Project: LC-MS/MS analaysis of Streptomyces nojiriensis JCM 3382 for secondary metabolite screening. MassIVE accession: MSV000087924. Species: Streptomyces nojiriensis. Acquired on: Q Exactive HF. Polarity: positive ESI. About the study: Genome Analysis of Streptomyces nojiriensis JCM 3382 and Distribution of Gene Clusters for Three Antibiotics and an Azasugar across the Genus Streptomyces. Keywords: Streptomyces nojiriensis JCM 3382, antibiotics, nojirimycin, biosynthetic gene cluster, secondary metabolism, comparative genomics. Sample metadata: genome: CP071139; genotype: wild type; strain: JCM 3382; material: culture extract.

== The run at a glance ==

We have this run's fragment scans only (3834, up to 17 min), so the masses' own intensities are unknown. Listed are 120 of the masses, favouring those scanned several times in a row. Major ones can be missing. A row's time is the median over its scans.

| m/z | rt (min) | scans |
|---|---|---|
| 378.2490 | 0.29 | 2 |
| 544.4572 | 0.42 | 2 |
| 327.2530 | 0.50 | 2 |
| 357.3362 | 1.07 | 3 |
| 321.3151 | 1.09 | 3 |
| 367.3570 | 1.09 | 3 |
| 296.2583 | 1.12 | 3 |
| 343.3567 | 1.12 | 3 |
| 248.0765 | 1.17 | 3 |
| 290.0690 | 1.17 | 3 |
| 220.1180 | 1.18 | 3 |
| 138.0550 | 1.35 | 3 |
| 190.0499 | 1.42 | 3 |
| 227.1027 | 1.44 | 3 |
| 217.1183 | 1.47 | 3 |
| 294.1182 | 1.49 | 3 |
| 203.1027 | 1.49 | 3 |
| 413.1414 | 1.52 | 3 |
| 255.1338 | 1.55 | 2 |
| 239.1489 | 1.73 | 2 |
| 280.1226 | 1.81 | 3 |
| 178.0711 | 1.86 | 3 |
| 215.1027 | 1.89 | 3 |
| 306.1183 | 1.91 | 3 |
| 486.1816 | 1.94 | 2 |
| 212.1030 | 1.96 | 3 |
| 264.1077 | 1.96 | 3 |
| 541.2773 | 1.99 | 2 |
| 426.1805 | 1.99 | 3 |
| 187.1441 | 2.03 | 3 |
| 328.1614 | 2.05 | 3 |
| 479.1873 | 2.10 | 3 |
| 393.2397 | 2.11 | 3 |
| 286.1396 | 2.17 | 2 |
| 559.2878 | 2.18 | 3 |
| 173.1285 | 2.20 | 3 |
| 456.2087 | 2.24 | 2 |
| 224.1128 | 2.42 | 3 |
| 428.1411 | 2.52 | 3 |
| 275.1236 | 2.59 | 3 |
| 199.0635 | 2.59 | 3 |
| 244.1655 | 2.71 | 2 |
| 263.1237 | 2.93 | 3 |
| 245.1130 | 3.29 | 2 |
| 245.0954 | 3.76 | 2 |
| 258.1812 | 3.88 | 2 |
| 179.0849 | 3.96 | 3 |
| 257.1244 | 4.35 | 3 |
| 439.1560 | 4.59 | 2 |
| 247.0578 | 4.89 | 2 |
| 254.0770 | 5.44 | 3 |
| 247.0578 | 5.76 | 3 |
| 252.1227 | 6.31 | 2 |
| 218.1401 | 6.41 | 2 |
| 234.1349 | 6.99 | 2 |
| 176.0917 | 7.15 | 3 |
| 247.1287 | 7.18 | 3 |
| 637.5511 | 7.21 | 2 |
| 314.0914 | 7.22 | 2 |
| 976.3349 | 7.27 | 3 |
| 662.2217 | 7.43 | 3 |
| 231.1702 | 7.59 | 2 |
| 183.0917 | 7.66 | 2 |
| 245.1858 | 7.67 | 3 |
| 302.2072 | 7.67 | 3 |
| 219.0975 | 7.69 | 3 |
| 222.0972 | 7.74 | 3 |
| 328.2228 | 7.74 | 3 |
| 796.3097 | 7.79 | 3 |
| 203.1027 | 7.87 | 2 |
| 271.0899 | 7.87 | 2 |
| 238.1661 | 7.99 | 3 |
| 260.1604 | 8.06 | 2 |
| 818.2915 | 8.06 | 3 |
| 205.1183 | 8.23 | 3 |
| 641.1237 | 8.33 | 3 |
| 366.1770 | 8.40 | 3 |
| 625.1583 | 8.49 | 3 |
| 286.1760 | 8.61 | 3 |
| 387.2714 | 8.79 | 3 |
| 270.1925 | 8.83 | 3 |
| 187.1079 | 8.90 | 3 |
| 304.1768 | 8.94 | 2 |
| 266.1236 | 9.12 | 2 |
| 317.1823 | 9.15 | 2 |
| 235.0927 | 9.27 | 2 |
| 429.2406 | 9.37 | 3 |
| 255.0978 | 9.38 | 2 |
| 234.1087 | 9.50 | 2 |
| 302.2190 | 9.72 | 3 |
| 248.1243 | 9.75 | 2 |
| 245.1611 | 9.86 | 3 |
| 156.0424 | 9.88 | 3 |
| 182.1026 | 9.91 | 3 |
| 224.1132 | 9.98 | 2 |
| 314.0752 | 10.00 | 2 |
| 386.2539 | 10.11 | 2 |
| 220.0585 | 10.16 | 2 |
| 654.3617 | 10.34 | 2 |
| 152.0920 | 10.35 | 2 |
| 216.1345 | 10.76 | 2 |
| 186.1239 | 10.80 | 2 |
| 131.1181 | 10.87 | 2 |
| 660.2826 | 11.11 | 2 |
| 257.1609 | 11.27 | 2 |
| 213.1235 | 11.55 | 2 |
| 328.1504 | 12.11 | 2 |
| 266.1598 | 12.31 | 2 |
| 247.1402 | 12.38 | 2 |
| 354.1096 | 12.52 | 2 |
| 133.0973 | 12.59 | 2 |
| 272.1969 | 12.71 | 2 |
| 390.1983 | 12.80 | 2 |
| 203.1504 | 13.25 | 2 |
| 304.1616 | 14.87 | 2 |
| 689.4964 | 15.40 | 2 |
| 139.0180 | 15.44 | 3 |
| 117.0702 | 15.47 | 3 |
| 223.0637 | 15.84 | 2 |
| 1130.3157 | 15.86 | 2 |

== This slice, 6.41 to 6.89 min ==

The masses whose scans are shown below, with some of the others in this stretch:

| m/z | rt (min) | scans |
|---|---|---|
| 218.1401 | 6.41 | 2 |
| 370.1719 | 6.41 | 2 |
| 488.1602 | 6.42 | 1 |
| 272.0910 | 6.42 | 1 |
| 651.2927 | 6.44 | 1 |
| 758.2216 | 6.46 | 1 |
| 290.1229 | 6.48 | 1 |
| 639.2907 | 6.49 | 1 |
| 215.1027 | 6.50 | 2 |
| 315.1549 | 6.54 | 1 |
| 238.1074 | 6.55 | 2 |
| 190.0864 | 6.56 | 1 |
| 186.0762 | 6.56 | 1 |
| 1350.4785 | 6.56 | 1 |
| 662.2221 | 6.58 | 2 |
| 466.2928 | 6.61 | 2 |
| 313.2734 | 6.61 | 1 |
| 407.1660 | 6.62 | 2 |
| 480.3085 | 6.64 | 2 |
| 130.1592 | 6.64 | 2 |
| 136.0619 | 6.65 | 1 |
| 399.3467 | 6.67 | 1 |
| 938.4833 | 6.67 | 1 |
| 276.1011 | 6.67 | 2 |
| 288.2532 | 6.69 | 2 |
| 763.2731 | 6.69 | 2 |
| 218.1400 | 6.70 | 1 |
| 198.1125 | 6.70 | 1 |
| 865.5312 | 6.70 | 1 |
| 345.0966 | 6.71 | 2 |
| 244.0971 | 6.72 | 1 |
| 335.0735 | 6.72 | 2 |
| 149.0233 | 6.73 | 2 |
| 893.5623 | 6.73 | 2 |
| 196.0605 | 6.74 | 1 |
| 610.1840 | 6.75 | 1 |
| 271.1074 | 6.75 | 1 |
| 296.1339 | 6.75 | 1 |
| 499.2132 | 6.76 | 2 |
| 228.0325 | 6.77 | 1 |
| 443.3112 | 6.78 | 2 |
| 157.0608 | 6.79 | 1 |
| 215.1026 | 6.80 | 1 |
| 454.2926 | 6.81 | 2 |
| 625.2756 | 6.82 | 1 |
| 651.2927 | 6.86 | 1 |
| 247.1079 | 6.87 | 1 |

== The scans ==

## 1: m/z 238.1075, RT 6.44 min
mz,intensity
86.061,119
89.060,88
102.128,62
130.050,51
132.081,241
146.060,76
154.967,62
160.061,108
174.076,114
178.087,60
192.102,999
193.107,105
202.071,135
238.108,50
C12H16NO4+; most likely C12H15NO4 as [M+H]+. No structure assigned. Estimated probability 0.97. Class: Carboxylic acids and derivatives.
Annotated peaks:
86.061 = C4H8NO+
89.060 = C4H9O2+
130.050 = C5H8NO3+
132.081 = C9H10N+
146.060 = C9H8NO+ (C3H8O3 lost)
160.061 = C6H10NO4+ (C6H6 lost)
174.076 = C7H12NO4+ (C5H4 lost)
178.087 = C10H12NO2+ (C2H4O2 lost)
192.102 = C11H14NO2+ (CH2O2 lost)
238.108 = precursor

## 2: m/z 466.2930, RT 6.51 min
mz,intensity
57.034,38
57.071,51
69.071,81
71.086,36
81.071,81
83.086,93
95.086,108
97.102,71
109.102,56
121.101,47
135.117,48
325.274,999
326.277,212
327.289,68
LPE 17:1, C22H44NO7P, [M+H]+; lysophosphatidylethanolamine by its class-specific fragments. Double-bond position and branching are not determined.
Annotated peaks:
57.071 = C4H9+
69.071 = C5H9+
81.071 = C6H9+
83.086 = C6H11+
95.086 = C7H11+
97.102 = C7H13+
109.102 = C8H13+
121.101 = C9H13+
135.117 = C10H15+
325.274 = C20H37O3+

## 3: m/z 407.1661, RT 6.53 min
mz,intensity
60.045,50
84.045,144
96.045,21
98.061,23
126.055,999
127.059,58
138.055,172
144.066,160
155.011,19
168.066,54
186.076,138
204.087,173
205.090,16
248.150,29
Tentatively NAGOS-2, CC(=O)NC1C(O)OC(CO)C(OC2OC(CO)C(O)C(O)C2NC(C)=O)C1O (C16H28N2O11, [M+H-H2O]+). Estimated probability 0.67. Class: Organooxygen compounds.
Structure candidates for C16H28N2O11 [M+H-H2O]+, most likely first:
NAGOS-2, CC(=O)NC1C(O)OC(CO)C(OC2OC(CO)C(O)C(O)C2NC(C)=O)C1O, p=0.67
GlcpNAc-(1->3)-GalpNAc, CC(=O)NC1C(OC2C(O)C(CO)OC(O)C2NC(C)=O)OC(CO)C(O)C1O, p=0.07
CC(=O)NC1C(O)OC(COC2OC(CO)C(O)C(O)C2NC(C)=O)C(O)C1O, p=0.03
not listed, p=0.23
Annotated peaks:
60.045 = C2H6NO+
84.045 = C4H6NO+
126.055 = C6H8NO2+
138.055 = C7H8NO2+
144.066 = C6H10NO3+
168.066 = C8H10NO3+
186.076 = C8H12NO4+
204.087 = C8H14NO5+

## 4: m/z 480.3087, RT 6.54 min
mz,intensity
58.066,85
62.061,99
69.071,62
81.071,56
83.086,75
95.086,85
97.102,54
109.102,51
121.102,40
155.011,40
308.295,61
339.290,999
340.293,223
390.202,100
[M+H]+ of LPE 18:1, C23H46NO7P (rule-based lipid annotation).
Annotated peaks:
58.066 = C3H8N+
62.061 = C2H8NO+
69.071 = C5H9+
81.071 = C6H9+
83.086 = C6H11+
95.086 = C7H11+
97.102 = C7H13+
109.102 = C8H13+
155.011 = C3H8O5P+
308.295 = C20H38NO+
339.290 = C21H39O3+

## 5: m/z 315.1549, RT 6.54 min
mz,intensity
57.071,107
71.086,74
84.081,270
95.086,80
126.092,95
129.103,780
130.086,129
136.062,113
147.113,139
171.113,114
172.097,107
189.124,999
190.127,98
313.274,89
Ion formula probably C14H23N2O6+. Estimated probability 0.59. Class: Carboxylic acids and derivatives.
Annotated peaks:
57.071 = C4H9+
71.086 = C5H11+
84.081 = C5H10N+
95.086 = C7H11+
126.092 = C7H12NO+
129.103 = C6H13N2O+
130.086 = C6H12NO2+
147.113 = C6H15N2O2+
171.113 = C8H15N2O2+
172.097 = C8H14NO3+
189.124 = C8H17N2O3+

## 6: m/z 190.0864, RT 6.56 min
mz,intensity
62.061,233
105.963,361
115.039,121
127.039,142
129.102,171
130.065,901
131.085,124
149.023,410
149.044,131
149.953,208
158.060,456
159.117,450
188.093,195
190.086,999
C11H12NO2+; most likely C11H11NO2 as [M+H]+. No structure assigned.

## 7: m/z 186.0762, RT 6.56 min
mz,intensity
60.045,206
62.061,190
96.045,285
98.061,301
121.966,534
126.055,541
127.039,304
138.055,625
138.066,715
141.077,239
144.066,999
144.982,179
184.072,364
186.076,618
Precursor loses C2H2O to 144.066, C2H4O2 to 126.055. By mass alone: 144.066 C6H10NO3+, 138.066 C6H8N3O+, 138.055 C7H8NO2+, 127.039 C6H7O3+, 126.055 C6H8NO2+, 98.061 C5H8NO+, 96.045 C5H6NO+.

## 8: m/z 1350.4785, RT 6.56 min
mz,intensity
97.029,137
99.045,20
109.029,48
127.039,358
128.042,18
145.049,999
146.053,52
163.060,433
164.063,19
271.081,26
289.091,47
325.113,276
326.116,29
By mass alone: 127.039 C6H7O3+, 97.029 C5H5O2+.

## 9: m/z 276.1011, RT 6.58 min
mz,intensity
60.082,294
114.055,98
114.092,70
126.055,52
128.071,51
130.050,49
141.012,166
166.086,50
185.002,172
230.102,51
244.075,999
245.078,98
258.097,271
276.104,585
Ranked ion formulas (unconfirmed): C10H18N3O4S+, score 0.30. Precursor loses CH4O to 244.075. By mass alone: 128.071 C6H10NO2+, 126.055 C6H8NO2+, 114.092 C6H12NO+, 114.055 C5H8NO2+.

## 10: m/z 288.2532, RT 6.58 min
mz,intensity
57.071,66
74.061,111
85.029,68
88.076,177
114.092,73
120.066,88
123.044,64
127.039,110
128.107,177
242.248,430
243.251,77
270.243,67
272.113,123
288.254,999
Likely CCCCCCCCCCCCCNC(CO)C(=O)O or a close isomer (C16H33NO3, [M+H]+). Estimated probability 0.79. Class: Carboxylic acids and derivatives.
Structure candidates for C16H33NO3 [M+H]+, most likely first:
CCCCCCCCCCCCCNC(CO)C(=O)O, p=0.22
2-(dodecylamino)-3-hydroxybutanoic acid, CCCCCCCCCCCCNC(C(=O)O)C(C)O, p=0.12
2-(dodecylamino)-4-hydroxybutanoic acid, CCCCCCCCCCCCNC(CCO)C(=O)O, p=0.10
not listed, p=0.56
Annotated peaks:
57.071 = C4H9+
74.061 = C3H8NO+
85.029 = C4H5O2+
88.076 = C4H10NO+
114.092 = C6H12NO+
120.066 = C4H10NO3+
128.107 = C7H14NO+
242.248 = C15H32NO+ (CH2O2 lost)
270.243 = C16H32NO2+ (H2O lost)
288.254 = precursor

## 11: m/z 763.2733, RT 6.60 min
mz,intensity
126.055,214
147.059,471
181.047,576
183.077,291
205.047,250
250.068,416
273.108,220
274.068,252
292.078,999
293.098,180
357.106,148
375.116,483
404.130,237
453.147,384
By mass alone: 126.055 C6H8NO2+.

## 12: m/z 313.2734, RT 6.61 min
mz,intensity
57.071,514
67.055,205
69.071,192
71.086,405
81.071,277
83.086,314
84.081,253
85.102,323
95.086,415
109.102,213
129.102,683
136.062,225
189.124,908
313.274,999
By mass alone: 109.102 C8H13+, 95.086 C7H11+, 85.102 C6H13+, 84.081 C5H10N+.

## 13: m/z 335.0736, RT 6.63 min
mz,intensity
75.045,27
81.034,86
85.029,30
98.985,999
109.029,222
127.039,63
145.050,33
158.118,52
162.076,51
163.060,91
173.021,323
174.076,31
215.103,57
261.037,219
C9H20O11P+; most likely C9H19O11P as [M+H]+. No structure assigned. Estimated probability 0.98. Class: Glycerophospholipids.
Structure candidates for C9H19O11P [M+H]+, most likely first:
Glycerylphosphoinositol, O=P(O)(OCC(O)CO)OC1C(O)C(O)C(O)C(O)C1O, p=0.25
O=P(O)(OCC(O)CO)OC1OC(CO)C(O)C(O)C1O, p=0.04
O=P(O)(OC(CO)CO)OC1C(O)C(O)C(O)C(O)C1O (in silico), p=0.03
not listed, p=0.68
Annotated peaks:
81.034 = C5H5O+
98.985 = H4O4P+
109.029 = C6H5O2+
127.039 = C6H7O3+
163.060 = C6H11O5+
173.021 = C3H10O6P+
261.037 = C6H14O9P+ (C3H6O2 lost)

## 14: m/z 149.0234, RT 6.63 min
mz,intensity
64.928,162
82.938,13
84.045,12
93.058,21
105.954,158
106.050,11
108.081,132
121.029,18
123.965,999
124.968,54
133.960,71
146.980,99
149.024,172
Ion formula probably C8H5O3+. Possibly formed in the source. Much of the strong signal is not assigned to this ion.

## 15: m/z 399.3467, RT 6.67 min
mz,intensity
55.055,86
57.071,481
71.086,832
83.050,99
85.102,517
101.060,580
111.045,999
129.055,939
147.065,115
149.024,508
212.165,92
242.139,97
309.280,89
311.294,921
C24H47O4+; most likely C24H46O4 as [M+H]+. No structure assigned. Estimated probability 0.97. Class: Fatty Acyls.
Structure candidates for C24H46O4 [M+H]+, most likely first:
bis(7-methyloctyl) hexanedioate, CC(C)CCCCCCOC(=O)CCCCC(=O)OCCCCCCC(C)C, p=0.07
6-(16-methylheptadecoxy)-6-oxohexanoic acid, CC(C)CCCCCCCCCCCCCCCOC(=O)CCCCC(=O)O, p=0.05
6-O-(3-methylbutyl) 1-O-tridecyl hexanedioate, CCCCCCCCCCCCCOC(=O)CCCCC(=O)OCCC(C)C, p=0.04
1-O-[(3R)-3-ethylheptyl] 6-O-(3-propylhexyl) hexanedioate, CCCCC(CC)CCOC(=O)CCCCC(=O)OCCC(CCC)CCC, p=0.04
not listed, p=0.80
Annotated peaks:
55.055 = C4H7+
57.071 = C4H9+
71.086 = C5H11+
83.050 = C5H7O+
85.102 = C6H13+
101.060 = C5H9O2+
111.045 = C6H7O2+
129.055 = C6H9O3+
147.065 = C6H11O4+
309.280 = C20H37O2+ (C4H10O2 lost)
311.294 = C20H39O2+ (C4H8O2 lost)

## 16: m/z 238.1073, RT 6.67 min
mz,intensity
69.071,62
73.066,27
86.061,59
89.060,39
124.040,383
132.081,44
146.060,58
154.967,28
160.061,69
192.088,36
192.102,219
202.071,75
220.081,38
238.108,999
C12H16NO4+; most likely C12H15NO4 as [M+H]+. No structure assigned. Estimated probability 0.96. Class: Carboxylic acids and derivatives.
Annotated peaks:
69.071 = C5H9+
73.066 = C4H9O+
86.061 = C4H8NO+
89.060 = C4H9O2+
124.040 = C6H6NO2+
132.081 = C9H10N+
146.060 = C9H8NO+ (C3H8O3 lost)
160.061 = C6H10NO4+ (C6H6 lost)
192.102 = C11H14NO2+ (CH2O2 lost)
238.108 = precursor

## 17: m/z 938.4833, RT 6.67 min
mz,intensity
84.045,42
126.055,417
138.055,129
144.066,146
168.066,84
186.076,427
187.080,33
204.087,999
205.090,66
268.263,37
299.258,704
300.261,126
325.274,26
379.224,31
By mass alone: 168.066 C8H10NO3+, 144.066 C6H10NO3+, 138.055 C7H8NO2+, 126.055 C6H8NO2+.

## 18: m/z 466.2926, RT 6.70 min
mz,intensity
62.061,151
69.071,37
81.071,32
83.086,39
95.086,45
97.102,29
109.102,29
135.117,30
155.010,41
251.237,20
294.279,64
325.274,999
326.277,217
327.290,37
Fragments are those of a lysophosphatidylethanolamine. Mass fits LPE 17:1, C22H44NO7P, as [M+H]+. Double-bond position and branching are not determined.
Annotated peaks:
62.061 = C2H8NO+
95.086 = C7H11+
155.010 = C3H8O5P+
294.279 = C19H36NO+
325.274 = C20H37O3+

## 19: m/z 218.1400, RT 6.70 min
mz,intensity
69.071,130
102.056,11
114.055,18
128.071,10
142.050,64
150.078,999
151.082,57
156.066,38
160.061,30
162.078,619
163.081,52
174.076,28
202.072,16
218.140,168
C11H16N5+; most likely C11H15N5 as [M+H]+. No structure assigned. Estimated probability 0.98.
Structure candidates for C11H15N5 [M+H]+, most likely first:
9-methyl-N-(3-methylbut-2-enyl)purin-6-amine, CC(C)=CCNc1ncnc2c1ncn2C, p=0.38
CC(C)=CCNc1ncnc2c1cnn2C, p=0.17
N-methyl-N-(3-methylbut-2-enyl)-7H-purin-6-amine, CC(C)=CCN(C)c1ncnc2nc[nH]c12, p=0.04
7-methyl-N-(3-methylbut-2-enyl)purin-6-amine, CC(C)=CCNc1ncnc2ncn(C)c12, p=0.03
not listed, p=0.38
Annotated peaks:
69.071 = C5H9+
150.078 = C6H8N5+ (C5H8 lost)
162.078 = C7H8N5+ (C4H8 lost)
218.140 = precursor

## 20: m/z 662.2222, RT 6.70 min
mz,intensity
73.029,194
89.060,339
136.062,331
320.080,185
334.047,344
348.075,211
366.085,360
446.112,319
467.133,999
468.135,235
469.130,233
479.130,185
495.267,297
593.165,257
By mass alone: 136.062 C5H6N5+, 89.060 C4H9O2+.

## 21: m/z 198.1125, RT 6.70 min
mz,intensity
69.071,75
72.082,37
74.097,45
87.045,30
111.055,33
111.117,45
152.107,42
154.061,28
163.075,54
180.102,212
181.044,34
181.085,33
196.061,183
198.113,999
Composition C10H16NO3+; not identified further. Estimated probability 0.99.
Structure candidates for C10H15NO3 [M+H]+, most likely first:
Desglymidodrine, COc1ccc(OC)c(C(O)CN)c1, p=0.23
Ethylnorepinephrine, CCC(N)C(O)c1ccc(O)c(O)c1, p=0.11
not listed, p=0.66
Annotated peaks:
69.071 = C5H9+
72.082 = C4H10N+
74.097 = C4H12N+
87.045 = C4H7O2+
111.117 = C8H15+ (C2HNO3 lost)
152.107 = C9H14NO+ (CH2O2 lost)
163.075 = C10H11O2+ (H2O + NH3 lost)
180.102 = C10H14NO2+ (H2O lost)
198.113 = precursor

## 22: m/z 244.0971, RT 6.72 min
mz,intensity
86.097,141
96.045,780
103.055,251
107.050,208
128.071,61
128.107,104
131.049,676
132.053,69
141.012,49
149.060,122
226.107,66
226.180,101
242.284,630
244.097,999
Ion formula probably C14H14NO3+. Estimated probability 0.86.
Annotated peaks:
96.045 = C5H6NO+
103.055 = C8H7+
107.050 = C7H7O+
128.071 = C6H10NO2+
131.049 = C9H7O+
149.060 = C9H9O2+ (C5H5NO lost)
244.097 = precursor

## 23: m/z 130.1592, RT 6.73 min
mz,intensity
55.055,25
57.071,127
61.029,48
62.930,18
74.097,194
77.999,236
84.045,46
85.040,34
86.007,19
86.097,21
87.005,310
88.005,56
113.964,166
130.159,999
Ion formula probably C8H20N+.

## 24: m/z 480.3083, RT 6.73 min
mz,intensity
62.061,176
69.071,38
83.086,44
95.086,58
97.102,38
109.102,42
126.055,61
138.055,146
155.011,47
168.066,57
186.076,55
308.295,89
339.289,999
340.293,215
Level 3: LPE 18:1 | C23H46NO7P | [M+H]+. The chain is known only by its carbons and double bonds.
Annotated peaks:
62.061 = C2H8NO+
83.086 = C6H11+
95.086 = C7H11+
109.102 = C8H13+
126.055 = C6H8NO2+
138.055 = C7H8NO2+
155.011 = C3H8O5P+
168.066 = C8H10NO3+
186.076 = C8H12NO4+
308.295 = C20H38NO+
339.289 = C21H39O3+

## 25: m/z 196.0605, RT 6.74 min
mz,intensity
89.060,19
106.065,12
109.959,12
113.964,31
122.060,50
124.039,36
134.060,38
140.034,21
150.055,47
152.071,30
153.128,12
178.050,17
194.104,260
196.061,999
C9H10NO4+; most likely C9H9NO4 as [M+H]+. No structure assigned.

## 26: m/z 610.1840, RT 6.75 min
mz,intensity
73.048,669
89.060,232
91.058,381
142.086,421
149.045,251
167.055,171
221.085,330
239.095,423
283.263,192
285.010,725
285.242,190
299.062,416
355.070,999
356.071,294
By mass alone: 149.045 C5H9O5+, 142.086 C7H12NO2+, 89.060 C4H9O2+.

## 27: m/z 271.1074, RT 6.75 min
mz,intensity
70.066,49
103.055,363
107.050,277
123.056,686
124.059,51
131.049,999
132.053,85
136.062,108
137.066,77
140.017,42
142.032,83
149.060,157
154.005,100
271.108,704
Composition C15H15N2O3+; not identified further. Possibly formed in the source. Estimated probability 0.96.
Annotated peaks:
70.066 = C4H8N+
103.055 = C8H7+
107.050 = C7H7O+
123.056 = C6H7N2O+
131.049 = C9H7O+
149.060 = C9H9O2+
271.108 = precursor

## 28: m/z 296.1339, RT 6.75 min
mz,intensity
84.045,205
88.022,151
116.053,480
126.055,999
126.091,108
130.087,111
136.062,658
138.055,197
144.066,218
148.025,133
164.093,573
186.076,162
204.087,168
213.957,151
Ion formula probably C11H22NO8+. Estimated probability 0.58.
Structure candidates for C11H21NO8 [M+H]+, most likely first:
CC(=O)NC1C(OCC(O)CO)OC(CO)C(O)C1O, p=0.19
CC(=O)NC1C(OC(CO)CO)OC(CO)C(O)C1O, p=0.04
not listed, p=0.77
Annotated peaks:
84.045 = C4H6NO+
126.055 = C6H8NO2+
126.091 = C7H12NO+
130.087 = C6H12NO2+
138.055 = C7H8NO2+
144.066 = C6H10NO3+
148.025 = C4H6NO5+
186.076 = C8H12NO4+
204.087 = C8H14NO5+ (C3H8O3 lost)

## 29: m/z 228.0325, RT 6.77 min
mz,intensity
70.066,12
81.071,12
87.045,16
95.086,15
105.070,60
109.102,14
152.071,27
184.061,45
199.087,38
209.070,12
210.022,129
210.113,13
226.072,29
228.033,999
Ranked ion formulas (unconfirmed): C9H10NO4S+, score 0.84. The first would be C9H9NO4S as [M+H]+. If C9H10NO4S+: fragment formulas: 210.022 C9H8NO3S+, 184.061 C8H10NO4+, 152.071 C8H10NO2+, 105.070 C8H9+, 87.045 C4H7O2+, 81.071 C6H9+. Precursor loses H2O to 210.022.

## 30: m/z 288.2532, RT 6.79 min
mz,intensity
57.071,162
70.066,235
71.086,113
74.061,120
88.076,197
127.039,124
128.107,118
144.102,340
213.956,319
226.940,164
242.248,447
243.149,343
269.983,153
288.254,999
Composition C16H34NO3+; not identified further. Estimated probability 0.98.
Annotated peaks:
57.071 = C4H9+
70.066 = C4H8N+
71.086 = C5H11+
74.061 = C3H8NO+
88.076 = C4H10NO+
128.107 = C7H14NO+
144.102 = C7H14NO2+
242.248 = C15H32NO+ (CH2O2 lost)
288.254 = precursor

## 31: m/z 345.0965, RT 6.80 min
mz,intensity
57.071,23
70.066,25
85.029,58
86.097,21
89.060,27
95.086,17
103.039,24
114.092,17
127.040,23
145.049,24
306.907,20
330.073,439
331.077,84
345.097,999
Ion formula probably C18H17O7+. This spectrum alone may not be enough to confirm it. Estimated probability 0.58.
Annotated peaks:
57.071 = C4H9+
85.029 = C4H5O2+
89.060 = C4H9O2+
103.039 = C4H7O3+
127.040 = C6H7O3+
145.049 = C6H9O4+
330.073 = C17H14O7+•
345.097 = precursor

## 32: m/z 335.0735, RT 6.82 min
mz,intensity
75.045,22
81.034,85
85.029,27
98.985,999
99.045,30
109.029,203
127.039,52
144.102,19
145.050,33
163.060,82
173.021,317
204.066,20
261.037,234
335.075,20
C9H20O11P+; most likely C9H19O11P as [M+H]+. No structure assigned. Estimated probability 1.00. Class: Glycerophospholipids.
Structure candidates for C9H19O11P [M+H]+, most likely first:
Glycerylphosphoinositol, O=P(O)(OCC(O)CO)OC1C(O)C(O)C(O)C(O)C1O, p=0.25
O=P(O)(OCC(O)CO)OC1OC(CO)C(O)C(O)C1O, p=0.04
O=P(O)(OC(CO)CO)OC1C(O)C(O)C(O)C(O)C1O (in silico), p=0.03
not listed, p=0.68
Annotated peaks:
81.034 = C5H5O+
98.985 = H4O4P+
109.029 = C6H5O2+
127.039 = C6H7O3+
163.060 = C6H11O5+
173.021 = C3H10O6P+
261.037 = C6H14O9P+ (C3H6O2 lost)
335.075 = precursor

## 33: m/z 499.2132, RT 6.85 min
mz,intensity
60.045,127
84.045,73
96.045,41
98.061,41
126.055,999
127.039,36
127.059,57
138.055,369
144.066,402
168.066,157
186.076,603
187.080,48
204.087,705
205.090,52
Ranked ion formulas (unconfirmed): C19H35N2O13+, score 0.60. If C19H35N2O13+: assigned ions: 204.087 C8H14NO5+, 186.076 C8H12NO4+, 168.066 C8H10NO3+, 144.066 C6H10NO3+, 138.055 C7H8NO2+, 126.055 C6H8NO2+, 98.061 C5H8NO+, 96.045 C5H6NO+, 84.045 C4H6NO+, 60.045 C2H6NO+.

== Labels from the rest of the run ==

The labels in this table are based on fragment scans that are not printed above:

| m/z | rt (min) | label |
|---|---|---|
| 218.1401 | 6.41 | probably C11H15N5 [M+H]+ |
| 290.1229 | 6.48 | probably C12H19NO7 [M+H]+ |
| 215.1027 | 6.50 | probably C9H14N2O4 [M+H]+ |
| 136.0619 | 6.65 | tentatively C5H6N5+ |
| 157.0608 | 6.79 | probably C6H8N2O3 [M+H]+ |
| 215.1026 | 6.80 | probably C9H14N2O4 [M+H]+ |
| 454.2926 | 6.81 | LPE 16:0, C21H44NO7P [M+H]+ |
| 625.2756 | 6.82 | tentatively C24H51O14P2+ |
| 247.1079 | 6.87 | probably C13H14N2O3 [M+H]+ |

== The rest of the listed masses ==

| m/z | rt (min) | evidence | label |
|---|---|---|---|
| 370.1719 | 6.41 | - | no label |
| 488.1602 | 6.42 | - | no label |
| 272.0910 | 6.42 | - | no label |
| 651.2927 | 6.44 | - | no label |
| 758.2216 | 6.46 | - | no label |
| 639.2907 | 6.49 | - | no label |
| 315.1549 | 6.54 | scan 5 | tentatively C14H23N2O6+ |
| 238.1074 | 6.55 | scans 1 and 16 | probably C12H15NO4 [M+H]+ |
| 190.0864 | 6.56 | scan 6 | probably C11H11NO2 [M+H]+ |
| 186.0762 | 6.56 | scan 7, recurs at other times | no label (perhaps background, or a peak's tail) |
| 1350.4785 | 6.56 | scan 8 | no label |
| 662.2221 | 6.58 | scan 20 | no label |
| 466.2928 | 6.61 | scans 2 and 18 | LPE 17:1, C22H44NO7P [M+H]+ |
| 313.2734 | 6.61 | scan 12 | no label |
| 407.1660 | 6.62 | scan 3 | tentatively NAGOS-2, C16H28N2O11 [M+H-H2O]+ |
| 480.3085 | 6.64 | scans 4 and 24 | LPE 18:1, C23H46NO7P [M+H]+ |
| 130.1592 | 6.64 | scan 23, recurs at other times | tentatively C8H20N+ (perhaps background, or a peak's tail) |
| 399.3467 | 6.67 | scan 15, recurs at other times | probably C24H46O4 [M+H]+ (perhaps background, or a peak's tail) |
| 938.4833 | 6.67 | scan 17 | no label |
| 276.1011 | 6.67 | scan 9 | no label |
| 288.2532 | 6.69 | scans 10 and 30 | likely CCCCCCCCCCCCCNC(CO)C(=O)O or an isomer, C16H33NO3 [M+H]+ |
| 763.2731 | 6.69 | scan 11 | no label |
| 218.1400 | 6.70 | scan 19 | probably C11H15N5 [M+H]+ |
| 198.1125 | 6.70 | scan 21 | C10H16NO3+ |
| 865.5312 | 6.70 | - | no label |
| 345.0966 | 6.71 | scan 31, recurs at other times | tentatively C18H17O7+ (perhaps background, or a peak's tail) |
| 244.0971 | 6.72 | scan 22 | tentatively C14H14NO3+ |
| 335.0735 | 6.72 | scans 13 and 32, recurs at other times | probably C9H19O11P [M+H]+ (perhaps background, or a peak's tail) |
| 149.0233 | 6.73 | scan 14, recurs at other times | tentatively C8H5O3+ (the spectrum may be mixed) (perhaps background, or a peak's tail) |
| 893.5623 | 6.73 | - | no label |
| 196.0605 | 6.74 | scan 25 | probably C9H9NO4 [M+H]+ |
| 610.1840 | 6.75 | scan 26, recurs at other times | no label (perhaps background, or a peak's tail) |
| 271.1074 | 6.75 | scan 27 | probably C15H15N2O3+ |
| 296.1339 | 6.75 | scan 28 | tentatively C11H22NO8+ |
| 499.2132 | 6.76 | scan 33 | no label |
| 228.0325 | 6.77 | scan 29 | no label |
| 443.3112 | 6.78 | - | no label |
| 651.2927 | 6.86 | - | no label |